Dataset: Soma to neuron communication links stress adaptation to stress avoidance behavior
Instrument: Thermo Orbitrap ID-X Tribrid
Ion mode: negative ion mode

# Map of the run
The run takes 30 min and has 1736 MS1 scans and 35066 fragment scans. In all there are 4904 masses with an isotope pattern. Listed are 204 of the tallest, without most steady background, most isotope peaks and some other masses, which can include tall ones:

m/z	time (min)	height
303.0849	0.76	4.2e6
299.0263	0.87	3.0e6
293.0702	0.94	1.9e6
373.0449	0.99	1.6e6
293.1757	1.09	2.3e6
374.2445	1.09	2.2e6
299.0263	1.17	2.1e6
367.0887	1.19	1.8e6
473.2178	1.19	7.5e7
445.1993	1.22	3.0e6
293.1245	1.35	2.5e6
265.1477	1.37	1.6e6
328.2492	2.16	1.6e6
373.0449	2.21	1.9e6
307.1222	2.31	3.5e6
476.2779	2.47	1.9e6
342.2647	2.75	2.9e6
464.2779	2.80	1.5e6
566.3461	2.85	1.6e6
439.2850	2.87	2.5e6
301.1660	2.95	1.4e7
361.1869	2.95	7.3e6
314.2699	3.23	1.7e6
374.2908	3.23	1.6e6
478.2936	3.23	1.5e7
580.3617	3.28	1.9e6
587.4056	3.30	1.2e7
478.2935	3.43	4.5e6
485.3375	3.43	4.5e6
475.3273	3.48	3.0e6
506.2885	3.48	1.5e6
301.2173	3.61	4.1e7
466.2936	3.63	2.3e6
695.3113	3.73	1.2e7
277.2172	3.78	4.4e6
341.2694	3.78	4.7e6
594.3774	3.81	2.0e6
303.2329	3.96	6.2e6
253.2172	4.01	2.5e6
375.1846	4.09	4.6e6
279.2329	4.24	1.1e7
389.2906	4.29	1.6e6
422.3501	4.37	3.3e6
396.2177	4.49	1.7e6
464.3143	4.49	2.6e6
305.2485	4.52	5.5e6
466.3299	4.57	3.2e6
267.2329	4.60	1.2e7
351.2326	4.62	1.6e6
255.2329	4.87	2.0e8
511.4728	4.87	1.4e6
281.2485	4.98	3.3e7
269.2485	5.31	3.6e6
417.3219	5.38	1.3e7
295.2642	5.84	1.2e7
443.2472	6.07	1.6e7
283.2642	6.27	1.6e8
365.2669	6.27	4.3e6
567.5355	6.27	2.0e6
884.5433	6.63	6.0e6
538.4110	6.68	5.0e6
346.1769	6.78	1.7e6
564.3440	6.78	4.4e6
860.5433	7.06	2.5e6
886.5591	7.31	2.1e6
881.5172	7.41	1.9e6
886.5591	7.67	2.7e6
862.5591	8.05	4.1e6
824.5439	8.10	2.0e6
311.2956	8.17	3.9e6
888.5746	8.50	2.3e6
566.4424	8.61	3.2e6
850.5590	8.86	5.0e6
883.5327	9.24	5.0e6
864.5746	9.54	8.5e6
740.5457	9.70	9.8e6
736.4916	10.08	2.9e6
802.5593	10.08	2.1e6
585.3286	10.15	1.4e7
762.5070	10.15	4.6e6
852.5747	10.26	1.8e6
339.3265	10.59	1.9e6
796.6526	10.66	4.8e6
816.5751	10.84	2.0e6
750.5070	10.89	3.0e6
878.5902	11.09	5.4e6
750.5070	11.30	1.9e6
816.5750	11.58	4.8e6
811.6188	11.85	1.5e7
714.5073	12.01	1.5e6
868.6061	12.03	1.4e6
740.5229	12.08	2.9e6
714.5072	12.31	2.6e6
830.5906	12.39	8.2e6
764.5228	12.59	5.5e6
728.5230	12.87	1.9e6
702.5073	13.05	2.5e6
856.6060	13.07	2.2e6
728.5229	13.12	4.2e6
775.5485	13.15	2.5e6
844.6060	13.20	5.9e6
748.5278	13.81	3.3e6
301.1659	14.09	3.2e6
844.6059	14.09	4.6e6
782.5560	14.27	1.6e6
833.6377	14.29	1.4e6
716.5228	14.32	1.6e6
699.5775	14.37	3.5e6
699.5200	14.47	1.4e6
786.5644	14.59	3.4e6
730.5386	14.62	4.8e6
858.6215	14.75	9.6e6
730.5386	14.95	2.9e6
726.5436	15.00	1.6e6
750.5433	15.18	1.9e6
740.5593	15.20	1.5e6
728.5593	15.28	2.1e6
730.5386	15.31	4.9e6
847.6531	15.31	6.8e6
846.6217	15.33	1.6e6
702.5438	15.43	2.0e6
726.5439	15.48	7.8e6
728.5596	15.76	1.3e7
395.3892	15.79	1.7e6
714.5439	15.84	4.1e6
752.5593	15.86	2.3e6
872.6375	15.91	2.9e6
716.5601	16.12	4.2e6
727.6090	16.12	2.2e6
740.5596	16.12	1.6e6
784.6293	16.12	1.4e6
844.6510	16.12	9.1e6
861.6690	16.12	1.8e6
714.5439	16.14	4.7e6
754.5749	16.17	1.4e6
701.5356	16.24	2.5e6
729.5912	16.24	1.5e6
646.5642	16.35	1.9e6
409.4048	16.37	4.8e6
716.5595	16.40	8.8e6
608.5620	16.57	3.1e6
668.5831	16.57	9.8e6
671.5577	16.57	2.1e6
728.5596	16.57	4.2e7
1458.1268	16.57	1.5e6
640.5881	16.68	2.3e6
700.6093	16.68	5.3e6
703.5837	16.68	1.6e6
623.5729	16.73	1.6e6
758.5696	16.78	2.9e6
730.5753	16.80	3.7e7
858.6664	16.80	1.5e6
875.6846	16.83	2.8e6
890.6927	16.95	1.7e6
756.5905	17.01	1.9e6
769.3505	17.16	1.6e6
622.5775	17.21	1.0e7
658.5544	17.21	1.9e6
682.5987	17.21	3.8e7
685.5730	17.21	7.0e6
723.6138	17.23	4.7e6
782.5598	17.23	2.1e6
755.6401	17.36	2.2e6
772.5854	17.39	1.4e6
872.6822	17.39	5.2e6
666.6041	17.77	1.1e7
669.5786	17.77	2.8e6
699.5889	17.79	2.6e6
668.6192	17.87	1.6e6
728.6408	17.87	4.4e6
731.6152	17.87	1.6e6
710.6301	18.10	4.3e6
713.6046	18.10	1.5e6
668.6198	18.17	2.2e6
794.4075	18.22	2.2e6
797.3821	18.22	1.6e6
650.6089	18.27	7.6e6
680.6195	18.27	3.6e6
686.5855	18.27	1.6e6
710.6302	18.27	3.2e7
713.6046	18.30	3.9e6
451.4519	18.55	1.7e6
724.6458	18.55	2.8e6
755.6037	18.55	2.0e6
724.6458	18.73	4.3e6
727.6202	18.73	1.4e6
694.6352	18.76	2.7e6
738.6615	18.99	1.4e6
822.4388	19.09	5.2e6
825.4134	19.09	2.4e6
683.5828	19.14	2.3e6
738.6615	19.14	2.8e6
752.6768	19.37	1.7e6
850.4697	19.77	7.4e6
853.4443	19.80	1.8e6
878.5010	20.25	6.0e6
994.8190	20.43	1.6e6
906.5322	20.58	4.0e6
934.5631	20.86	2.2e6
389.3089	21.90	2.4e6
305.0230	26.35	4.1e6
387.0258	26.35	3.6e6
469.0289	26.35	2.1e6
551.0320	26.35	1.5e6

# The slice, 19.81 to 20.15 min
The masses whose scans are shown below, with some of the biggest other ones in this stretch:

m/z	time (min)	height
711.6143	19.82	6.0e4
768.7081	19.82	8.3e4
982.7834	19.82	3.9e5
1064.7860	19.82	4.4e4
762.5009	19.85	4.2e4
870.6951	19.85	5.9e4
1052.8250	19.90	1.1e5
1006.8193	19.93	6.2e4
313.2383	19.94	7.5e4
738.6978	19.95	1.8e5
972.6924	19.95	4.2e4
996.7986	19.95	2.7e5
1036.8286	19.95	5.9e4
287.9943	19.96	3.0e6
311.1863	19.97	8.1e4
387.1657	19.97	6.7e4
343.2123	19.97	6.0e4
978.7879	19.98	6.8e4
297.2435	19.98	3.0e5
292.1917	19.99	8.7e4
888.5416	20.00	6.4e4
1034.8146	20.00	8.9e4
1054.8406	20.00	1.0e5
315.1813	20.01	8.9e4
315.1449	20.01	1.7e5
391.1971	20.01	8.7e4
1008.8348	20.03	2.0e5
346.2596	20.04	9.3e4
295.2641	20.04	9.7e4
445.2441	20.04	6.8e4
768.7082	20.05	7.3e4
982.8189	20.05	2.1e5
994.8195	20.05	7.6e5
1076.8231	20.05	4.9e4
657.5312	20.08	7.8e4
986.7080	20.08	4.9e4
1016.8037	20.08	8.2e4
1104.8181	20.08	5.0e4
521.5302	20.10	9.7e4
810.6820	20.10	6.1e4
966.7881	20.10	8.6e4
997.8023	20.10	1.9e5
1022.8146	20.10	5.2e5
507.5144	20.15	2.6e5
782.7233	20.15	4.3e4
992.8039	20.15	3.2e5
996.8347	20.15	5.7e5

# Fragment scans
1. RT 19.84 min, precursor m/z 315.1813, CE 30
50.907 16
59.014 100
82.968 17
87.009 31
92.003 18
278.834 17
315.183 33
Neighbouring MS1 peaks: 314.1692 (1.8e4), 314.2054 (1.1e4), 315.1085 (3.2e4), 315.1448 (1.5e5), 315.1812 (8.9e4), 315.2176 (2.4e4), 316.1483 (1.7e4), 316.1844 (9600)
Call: The ion is C16H27O6-. This scan alone may not settle the call. Estimated probability 0.97. The spectrum may be mixed.
Assigned peaks: 59.014: C2H3O2-; 87.009: C3H3O3-; 315.183: C16H27O6- (precursor)

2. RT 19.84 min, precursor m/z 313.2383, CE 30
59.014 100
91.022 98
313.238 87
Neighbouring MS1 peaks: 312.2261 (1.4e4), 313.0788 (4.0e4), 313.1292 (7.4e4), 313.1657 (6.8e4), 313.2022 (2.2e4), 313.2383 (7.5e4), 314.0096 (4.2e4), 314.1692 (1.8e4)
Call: The ion is C18H33O4-. This scan alone may not settle the call. Estimated probability 0.94. The spectrum may be mixed.
Assigned peaks: 59.014: C2H3O2-; 313.238: C18H33O4- (precursor)

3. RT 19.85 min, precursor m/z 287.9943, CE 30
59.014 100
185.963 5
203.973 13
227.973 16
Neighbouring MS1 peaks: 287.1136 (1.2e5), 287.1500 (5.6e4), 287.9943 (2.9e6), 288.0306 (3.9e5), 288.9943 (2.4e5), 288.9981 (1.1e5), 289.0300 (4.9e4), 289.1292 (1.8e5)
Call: Losses from the precursor: C2H4O2 to 227.973. Formula candidates: C8H8N3O5P2- 0.62. If right, neutral C8H9N3O5P2, [M-H]-. If C8H8N3O5P2-: fragment formulas: 227.973 C6H4N3O3P2-, 203.973 C4H4N3O3P2-, 59.014 C2H3O2-. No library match.

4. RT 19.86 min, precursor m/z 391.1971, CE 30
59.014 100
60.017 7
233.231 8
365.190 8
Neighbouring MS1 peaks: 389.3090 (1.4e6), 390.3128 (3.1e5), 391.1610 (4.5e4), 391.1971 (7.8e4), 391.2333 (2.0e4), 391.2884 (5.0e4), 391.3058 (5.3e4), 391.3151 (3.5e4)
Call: Ion formula probably C18H31O9-. Estimated probability 0.74. The spectrum may be mixed.
Assigned peaks: 59.014: C2H3O2-

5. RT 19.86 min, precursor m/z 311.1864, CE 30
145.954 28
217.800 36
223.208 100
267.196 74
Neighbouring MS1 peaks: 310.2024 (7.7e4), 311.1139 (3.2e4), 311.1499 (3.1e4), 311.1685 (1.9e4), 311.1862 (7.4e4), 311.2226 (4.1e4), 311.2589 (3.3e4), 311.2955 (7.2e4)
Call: Ion formula probably C17H27O5-. Estimated probability 0.90. The spectrum may be mixed.
Assigned peaks: 223.208: C15H27O- loss of C2O4; 267.196: C16H27O3- loss of CO2

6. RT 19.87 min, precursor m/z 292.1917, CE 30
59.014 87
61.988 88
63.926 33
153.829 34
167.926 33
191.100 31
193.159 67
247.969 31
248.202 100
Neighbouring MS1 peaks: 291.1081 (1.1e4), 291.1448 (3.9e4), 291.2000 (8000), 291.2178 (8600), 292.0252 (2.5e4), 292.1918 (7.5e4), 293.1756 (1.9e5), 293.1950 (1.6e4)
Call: Ion formula probably C17H26NO3-. This ion alone may not settle the call. Estimated probability 0.77.
Assigned peaks: 59.014: C2H3O2-; 193.159: C13H21O- loss of C4H5NO2; 248.202: C16H26NO- loss of CO2

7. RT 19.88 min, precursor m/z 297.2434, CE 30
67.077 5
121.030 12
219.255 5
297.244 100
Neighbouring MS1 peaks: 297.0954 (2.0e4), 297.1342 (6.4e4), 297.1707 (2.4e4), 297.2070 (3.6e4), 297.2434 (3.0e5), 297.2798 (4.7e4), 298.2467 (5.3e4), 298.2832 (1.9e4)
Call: Ion formula probably C18H33O3-.

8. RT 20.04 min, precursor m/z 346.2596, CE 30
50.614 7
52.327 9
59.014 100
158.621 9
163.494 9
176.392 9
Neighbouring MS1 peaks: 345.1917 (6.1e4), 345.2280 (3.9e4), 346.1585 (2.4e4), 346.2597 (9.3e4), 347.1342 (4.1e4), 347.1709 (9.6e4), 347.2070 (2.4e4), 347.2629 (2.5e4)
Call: The ion is C18H36NO5-. This scan alone may not settle the call. Estimated probability 0.95.
Assigned peaks: 59.014: C2H3O2-

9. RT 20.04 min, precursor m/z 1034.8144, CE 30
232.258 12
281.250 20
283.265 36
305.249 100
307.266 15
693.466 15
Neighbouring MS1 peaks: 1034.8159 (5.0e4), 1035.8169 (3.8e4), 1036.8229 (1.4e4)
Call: Ion formula probably C61H113NO9P-. Estimated probability 0.71. Likely class: Glycerophospholipids.
Assigned peaks: 305.249: C20H33O2-
Structure candidates for C61H114NO9P [M-H]-, most likely first: CCC=CCC=CCC=CCCCCCCCCCC(=O)OC(COC(=O)CCCCCCCCCCCCCCCCC)COP(=O)(O)OCCNC(=O)CCCCCCCCCCCCCCCCC 25%; CCC=CCC=CCC=CCCCCCCCCCC(=O)OCC(COP(=O)(O)OCCNC(=O)CCCCCCCCCCCCCCCCC)OC(=O)CCCCCCCCCCCCCCCCC 6%; other 69%

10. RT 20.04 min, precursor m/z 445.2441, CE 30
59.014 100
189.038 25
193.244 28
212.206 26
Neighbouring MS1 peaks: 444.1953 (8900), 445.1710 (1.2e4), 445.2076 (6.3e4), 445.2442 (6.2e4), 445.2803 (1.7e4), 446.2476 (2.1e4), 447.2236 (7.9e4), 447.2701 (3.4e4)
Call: Ion formula probably C22H37O9-. This ion alone may not settle the call. Estimated probability 0.83. The spectrum may be mixed.
Assigned peaks: 59.014: C2H3O2-

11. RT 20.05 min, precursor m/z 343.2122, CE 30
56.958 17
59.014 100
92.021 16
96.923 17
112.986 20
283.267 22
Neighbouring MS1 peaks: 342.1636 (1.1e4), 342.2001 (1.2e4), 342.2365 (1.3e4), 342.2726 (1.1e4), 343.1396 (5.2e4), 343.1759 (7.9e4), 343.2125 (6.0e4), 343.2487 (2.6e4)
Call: The ion is C18H31O6-. This scan alone may not settle the call. Estimated probability 0.96. The spectrum may be mixed.
Assigned peaks: 59.014: C2H3O2-

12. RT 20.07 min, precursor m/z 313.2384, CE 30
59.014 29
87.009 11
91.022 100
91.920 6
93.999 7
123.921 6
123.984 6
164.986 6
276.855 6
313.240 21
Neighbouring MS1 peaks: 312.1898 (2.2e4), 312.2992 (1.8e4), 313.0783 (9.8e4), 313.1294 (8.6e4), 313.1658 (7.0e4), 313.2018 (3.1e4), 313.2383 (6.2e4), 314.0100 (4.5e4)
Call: Ion formula probably C18H33O4-. This scan alone may not settle the call. Much of the strong signal is not assigned to this ion. The spectrum may be mixed.

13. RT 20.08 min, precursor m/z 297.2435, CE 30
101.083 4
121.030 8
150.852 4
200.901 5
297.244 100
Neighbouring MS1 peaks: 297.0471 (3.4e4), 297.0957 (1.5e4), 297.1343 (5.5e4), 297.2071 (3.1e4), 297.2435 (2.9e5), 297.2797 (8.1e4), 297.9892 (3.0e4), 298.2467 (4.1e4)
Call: The ion is C18H33O3-. This scan alone may not settle the call.

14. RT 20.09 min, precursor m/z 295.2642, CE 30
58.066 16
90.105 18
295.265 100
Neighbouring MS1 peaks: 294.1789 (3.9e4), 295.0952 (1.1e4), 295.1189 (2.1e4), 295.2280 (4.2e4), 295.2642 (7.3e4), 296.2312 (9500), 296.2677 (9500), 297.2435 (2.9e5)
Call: Ion formula probably C19H35O2-. May be an in-source fragment. The spectrum may be mixed.

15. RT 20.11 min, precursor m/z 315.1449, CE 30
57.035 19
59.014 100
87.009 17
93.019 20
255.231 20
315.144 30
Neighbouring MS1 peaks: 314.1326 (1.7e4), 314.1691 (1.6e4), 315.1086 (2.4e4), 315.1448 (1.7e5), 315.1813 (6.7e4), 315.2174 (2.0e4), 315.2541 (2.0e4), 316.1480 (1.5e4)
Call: The ion is C15H23O7-. This scan alone may not settle the call. Estimated probability 0.93.
Assigned peaks: 57.035: C3H5O-; 59.014: C2H3O2-; 87.009: C3H3O3-; 93.019: C2H5O4-; 315.144: C15H23O7- (precursor)

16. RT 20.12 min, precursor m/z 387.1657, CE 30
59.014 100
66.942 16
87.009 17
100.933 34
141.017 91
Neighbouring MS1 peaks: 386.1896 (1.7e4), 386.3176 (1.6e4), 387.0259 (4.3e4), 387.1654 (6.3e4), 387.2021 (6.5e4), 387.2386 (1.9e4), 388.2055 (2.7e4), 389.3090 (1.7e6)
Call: Ion formula probably C18H27O9-. This scan alone may not settle the call. The spectrum may be mixed.

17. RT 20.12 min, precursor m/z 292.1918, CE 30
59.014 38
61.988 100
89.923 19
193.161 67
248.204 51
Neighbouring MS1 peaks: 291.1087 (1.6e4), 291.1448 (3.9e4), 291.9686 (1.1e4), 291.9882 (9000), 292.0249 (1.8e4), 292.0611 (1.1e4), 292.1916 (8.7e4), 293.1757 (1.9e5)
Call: Ion formula probably C17H26NO3-. This scan alone may not settle the call. Estimated probability 0.78.
Assigned peaks: 59.014: C2H3O2-

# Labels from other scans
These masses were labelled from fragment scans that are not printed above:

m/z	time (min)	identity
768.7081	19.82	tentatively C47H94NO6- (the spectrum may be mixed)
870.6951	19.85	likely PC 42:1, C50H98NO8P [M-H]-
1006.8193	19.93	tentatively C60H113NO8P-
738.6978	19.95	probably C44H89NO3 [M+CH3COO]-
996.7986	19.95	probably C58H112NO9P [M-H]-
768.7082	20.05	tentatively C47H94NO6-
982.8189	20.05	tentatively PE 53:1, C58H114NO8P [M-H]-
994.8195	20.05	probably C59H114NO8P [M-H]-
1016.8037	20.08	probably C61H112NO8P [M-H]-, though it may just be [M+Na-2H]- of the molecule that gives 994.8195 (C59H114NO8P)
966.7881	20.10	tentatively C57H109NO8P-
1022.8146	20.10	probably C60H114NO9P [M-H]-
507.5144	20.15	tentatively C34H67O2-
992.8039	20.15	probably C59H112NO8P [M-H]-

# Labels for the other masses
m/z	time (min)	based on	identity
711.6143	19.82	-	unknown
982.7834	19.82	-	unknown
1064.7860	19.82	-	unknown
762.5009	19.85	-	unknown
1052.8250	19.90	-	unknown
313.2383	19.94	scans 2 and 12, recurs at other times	probably C18H33O4- (the spectrum may be mixed) (perhaps background, or a peak's tail)
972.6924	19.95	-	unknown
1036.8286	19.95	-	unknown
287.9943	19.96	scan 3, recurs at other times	unknown (perhaps background, or a peak's tail)
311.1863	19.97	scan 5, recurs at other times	tentatively C17H27O5- (the spectrum may be mixed) (perhaps background, or a peak's tail)
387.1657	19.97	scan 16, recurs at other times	tentatively C18H27O9- (the spectrum may be mixed) (perhaps background, or a peak's tail)
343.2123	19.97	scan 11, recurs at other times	probably C18H31O6- (the spectrum may be mixed) (perhaps background, or a peak's tail)
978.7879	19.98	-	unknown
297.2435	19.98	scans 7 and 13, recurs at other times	tentatively C18H33O3- (perhaps background, or a peak's tail)
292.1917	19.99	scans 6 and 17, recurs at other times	tentatively C17H26NO3- (perhaps background, or a peak's tail)
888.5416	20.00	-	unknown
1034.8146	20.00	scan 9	tentatively C61H113NO9P-
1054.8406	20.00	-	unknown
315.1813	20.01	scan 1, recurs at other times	probably C16H27O6- (the spectrum may be mixed) (perhaps background, or a peak's tail)
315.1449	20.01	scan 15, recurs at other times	probably C15H23O7- (perhaps background, or a peak's tail)
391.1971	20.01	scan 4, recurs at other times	tentatively C18H31O9- (the spectrum may be mixed) (perhaps background, or a peak's tail)
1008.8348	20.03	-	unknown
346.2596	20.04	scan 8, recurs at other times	probably C18H36NO5- (perhaps background, or a peak's tail)
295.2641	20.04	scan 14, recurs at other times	tentatively C19H35O2- (the spectrum may be mixed) (perhaps background, or a peak's tail)
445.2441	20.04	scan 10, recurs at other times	tentatively C22H37O9- (the spectrum may be mixed) (perhaps background, or a peak's tail)
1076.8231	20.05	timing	probably [M-H+CH3COONa]- of the molecule that gives 994.8195 (C59H114NO8P)
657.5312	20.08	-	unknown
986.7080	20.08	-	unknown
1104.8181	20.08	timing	probably [M-H+CH3COONa]- of the molecule that gives 1022.8146 (C60H114NO9P)
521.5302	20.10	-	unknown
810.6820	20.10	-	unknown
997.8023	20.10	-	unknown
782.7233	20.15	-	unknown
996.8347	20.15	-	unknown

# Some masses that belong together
- At 20.05 min, 2 masses probably come from one molecule, C59H114NO8P: 994.8195 [M-H]- and 1076.8231 [M-H+CH3COONa]-.
- At 20.10 min, 2 masses probably come from one molecule, C60H114NO9P: 1022.8146 [M-H]- and 1104.8181 [M-H+CH3COONa]-.